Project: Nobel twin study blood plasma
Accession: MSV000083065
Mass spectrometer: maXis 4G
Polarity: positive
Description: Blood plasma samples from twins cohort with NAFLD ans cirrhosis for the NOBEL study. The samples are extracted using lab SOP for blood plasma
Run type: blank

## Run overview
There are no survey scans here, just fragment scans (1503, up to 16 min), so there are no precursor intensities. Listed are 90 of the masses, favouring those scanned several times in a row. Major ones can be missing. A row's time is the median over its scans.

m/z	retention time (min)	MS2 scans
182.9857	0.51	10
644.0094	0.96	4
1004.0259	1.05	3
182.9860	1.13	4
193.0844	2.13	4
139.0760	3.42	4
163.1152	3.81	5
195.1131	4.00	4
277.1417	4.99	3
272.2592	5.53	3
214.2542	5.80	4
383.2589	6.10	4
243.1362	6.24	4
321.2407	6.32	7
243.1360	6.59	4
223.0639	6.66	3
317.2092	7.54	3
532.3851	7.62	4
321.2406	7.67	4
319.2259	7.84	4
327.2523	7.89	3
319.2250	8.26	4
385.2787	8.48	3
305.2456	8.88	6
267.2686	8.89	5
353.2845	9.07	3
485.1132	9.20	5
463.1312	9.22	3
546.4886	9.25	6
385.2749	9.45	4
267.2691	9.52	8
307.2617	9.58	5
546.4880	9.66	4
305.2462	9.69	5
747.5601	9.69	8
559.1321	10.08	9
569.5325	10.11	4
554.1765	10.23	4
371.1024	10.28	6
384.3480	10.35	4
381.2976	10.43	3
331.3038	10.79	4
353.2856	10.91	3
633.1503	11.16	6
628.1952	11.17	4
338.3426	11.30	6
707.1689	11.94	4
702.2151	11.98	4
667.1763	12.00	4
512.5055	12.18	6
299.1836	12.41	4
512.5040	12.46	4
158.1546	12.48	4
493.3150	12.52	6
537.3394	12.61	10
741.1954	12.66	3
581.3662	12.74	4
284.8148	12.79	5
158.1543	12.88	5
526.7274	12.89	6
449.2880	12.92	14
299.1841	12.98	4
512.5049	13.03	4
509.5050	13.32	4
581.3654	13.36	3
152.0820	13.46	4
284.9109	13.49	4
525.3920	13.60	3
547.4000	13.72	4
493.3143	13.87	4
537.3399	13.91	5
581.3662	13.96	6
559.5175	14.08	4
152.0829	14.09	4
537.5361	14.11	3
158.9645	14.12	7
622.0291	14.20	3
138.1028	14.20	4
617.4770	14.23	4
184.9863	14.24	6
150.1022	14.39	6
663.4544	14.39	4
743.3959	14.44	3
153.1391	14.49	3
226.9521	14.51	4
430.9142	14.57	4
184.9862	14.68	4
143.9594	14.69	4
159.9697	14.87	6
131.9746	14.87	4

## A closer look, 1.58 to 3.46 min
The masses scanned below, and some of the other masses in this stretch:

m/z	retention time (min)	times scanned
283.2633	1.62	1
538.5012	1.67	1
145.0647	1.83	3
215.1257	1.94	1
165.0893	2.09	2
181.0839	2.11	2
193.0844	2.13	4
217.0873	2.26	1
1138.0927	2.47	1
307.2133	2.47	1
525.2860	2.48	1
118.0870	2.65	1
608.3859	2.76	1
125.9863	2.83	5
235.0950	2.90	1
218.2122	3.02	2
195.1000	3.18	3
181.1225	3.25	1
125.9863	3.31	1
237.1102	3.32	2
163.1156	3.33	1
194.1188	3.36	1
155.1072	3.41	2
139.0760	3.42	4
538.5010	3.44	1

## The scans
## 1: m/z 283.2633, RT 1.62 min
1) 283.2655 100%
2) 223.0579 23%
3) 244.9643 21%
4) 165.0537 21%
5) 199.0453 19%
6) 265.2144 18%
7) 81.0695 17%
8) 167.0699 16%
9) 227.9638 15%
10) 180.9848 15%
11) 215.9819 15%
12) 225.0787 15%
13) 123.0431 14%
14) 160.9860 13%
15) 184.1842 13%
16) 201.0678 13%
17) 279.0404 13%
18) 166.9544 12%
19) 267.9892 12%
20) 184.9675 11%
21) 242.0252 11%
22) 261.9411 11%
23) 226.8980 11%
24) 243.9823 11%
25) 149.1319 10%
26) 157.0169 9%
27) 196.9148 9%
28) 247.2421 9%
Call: Neutral losses: 2 H2O to 247.2421. Fragments with one fitting formula: 81.0695 C6H9+.

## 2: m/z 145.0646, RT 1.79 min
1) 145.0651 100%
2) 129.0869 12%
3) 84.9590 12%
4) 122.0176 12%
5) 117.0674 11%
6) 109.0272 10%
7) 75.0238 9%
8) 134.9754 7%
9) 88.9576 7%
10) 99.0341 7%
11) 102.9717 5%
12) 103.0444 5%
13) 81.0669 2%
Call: Ion formula probably C10H9O+.

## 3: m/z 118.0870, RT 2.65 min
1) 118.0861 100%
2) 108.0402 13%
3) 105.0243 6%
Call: Ion formula probably C5H12NO2+. This scan alone may not settle the call.

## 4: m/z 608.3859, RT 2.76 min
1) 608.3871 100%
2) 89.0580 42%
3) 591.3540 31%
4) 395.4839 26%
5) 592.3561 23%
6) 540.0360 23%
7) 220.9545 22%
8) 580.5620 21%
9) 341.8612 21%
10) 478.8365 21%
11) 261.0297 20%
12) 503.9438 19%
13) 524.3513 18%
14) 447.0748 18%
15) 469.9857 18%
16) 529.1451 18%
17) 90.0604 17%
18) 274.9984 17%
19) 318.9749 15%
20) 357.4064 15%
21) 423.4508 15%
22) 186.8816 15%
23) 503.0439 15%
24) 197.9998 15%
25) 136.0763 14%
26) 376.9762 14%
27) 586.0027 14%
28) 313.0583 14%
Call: Ion formula probably C26H58NO14+. This scan alone may not settle the call. Some main peaks are unassigned, so the spectrum may be mixed.

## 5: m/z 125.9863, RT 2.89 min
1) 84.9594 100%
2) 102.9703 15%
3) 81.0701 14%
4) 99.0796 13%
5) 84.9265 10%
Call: Likely inorganic or metal-containing ion. Confidence 0.65.

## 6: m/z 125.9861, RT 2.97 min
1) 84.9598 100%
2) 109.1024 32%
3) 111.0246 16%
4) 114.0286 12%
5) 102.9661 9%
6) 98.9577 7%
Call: Reads as calcium adduct ion (CaC3H4NO2+). Confidence 0.79.

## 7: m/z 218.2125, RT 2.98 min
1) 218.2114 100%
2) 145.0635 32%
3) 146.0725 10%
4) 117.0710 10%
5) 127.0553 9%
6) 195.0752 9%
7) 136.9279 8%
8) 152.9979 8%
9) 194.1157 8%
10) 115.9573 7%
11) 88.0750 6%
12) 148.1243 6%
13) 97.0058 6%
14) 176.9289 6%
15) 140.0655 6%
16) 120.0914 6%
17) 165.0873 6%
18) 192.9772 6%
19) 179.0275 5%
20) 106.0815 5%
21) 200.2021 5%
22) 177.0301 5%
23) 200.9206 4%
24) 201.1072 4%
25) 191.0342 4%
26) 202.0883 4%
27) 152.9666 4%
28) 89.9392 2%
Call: Ion formula probably C12H28NO2+. This scan alone may not settle the call.

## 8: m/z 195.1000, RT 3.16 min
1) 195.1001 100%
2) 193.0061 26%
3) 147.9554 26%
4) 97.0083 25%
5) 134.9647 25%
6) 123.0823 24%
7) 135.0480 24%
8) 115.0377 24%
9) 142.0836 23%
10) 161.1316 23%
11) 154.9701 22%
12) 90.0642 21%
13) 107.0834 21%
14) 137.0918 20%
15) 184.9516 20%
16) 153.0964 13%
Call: Ion formula probably C9H16NaO3+. This scan alone may not settle the call.

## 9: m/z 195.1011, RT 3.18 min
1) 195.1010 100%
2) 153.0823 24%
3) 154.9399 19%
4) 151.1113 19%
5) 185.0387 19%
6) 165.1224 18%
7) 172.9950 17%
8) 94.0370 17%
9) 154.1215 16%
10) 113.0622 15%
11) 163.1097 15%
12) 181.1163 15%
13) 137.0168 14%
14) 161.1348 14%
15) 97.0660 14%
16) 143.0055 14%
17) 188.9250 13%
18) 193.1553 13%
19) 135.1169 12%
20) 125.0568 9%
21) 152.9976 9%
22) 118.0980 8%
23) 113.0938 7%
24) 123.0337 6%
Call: Neutral losses: CO2 to 151.1113. Fragments with one fitting formula: 135.1169 C10H15+, 118.0980 C4H12N3O+.

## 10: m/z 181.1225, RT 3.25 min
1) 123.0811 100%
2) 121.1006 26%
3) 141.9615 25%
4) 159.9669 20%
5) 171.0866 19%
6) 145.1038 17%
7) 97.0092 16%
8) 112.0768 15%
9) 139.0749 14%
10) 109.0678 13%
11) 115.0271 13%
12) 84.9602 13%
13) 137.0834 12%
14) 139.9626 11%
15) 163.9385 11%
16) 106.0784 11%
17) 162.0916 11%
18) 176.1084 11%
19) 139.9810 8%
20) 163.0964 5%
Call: Ion formula probably C11H17O2+.

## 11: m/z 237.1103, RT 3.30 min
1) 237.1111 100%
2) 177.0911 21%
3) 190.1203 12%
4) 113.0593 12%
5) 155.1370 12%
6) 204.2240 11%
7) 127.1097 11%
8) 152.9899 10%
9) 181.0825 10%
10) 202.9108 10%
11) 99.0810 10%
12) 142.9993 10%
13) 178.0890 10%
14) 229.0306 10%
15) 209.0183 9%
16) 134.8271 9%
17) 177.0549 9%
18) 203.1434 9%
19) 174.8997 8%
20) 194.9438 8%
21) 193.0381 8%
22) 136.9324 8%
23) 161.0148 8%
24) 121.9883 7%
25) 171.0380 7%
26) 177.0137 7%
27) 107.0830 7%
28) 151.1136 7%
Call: Ion formula probably C11H18NaO4+. This scan alone may not settle the call.

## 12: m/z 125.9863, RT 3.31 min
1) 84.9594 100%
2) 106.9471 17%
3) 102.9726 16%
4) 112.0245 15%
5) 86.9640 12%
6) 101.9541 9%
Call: Reads as calcium adduct ion (CaC3H4NO2+). Confidence 0.58.

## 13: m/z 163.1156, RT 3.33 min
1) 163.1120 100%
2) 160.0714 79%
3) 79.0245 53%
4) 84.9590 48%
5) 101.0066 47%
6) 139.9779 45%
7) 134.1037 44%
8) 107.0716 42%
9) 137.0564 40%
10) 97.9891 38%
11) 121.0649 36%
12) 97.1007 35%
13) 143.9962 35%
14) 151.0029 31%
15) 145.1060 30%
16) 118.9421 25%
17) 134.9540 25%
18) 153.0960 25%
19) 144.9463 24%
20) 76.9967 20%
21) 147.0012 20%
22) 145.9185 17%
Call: Neutral losses: H2O to 145.1060.

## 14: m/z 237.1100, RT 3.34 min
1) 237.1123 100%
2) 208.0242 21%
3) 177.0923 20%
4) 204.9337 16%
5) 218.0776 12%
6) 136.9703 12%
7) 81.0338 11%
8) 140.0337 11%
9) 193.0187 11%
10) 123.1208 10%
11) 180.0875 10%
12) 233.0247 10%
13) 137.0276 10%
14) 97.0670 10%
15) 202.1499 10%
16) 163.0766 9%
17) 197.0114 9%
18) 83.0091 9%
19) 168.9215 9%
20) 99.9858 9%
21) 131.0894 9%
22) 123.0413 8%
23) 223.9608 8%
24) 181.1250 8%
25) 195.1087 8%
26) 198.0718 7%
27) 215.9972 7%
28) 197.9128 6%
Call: Fragments with one fitting formula: 81.0338 C5H5O+.

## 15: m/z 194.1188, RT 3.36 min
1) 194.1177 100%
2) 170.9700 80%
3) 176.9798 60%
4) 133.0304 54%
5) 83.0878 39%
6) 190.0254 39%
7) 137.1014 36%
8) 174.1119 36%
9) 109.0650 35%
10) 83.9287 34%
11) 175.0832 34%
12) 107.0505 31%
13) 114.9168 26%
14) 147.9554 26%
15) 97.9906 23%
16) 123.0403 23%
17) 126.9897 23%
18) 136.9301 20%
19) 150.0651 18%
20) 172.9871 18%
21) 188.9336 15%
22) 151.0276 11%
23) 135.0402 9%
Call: Ion formula probably C11H16NO2+. This scan alone may not settle the call. Some main peaks are unassigned, so the spectrum may be mixed.

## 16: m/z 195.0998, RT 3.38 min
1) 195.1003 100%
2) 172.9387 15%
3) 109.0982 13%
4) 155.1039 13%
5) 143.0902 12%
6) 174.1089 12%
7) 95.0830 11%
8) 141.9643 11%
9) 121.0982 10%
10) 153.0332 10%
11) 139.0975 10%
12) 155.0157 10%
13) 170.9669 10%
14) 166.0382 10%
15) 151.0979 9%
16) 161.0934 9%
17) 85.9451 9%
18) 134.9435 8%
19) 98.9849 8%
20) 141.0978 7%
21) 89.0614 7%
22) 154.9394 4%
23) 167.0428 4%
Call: Ion formula probably C9H16NaO3+. This scan alone may not settle the call.

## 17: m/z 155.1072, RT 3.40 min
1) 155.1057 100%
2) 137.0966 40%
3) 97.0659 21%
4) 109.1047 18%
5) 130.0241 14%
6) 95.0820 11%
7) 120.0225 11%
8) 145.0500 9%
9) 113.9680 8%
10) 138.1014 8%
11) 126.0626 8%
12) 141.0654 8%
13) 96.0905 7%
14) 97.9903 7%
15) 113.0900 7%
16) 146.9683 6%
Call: Ion formula probably C9H15O2+.

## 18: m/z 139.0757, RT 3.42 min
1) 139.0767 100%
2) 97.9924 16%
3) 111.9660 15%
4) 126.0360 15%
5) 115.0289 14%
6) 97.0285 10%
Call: Ion formula probably C8H11O2+. This scan alone may not settle the call.

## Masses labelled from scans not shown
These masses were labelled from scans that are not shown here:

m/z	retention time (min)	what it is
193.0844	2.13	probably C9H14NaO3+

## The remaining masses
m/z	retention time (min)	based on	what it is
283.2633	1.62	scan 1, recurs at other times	unlabelled (perhaps background, or a peak's tail)
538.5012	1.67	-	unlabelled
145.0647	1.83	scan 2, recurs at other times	tentatively C10H9O+ (perhaps background, or a peak's tail)
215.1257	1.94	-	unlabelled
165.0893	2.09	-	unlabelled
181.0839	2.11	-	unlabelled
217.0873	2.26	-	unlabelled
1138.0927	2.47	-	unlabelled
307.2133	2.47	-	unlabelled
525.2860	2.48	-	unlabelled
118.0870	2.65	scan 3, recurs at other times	tentatively C5H12NO2+ (perhaps background, or a peak's tail)
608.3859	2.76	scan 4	tentatively C26H58NO14+ (the spectrum may be mixed)
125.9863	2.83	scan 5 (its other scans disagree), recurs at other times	probably an inorganic or metal-containing ion (perhaps background, or a peak's tail)
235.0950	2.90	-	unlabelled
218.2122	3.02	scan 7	tentatively C12H28NO2+
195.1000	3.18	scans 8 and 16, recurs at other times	tentatively C9H16NaO3+ (perhaps background, or a peak's tail)
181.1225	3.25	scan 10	tentatively C11H17O2+
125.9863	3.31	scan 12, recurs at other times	probably a calcium adduct ion (perhaps background, or a peak's tail)
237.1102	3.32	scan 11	tentatively C11H18NaO4+
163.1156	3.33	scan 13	unlabelled
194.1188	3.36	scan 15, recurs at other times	tentatively C11H16NO2+ (the spectrum may be mixed) (perhaps background, or a peak's tail)
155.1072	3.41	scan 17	tentatively C9H15O2+
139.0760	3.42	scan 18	tentatively C8H11O2+
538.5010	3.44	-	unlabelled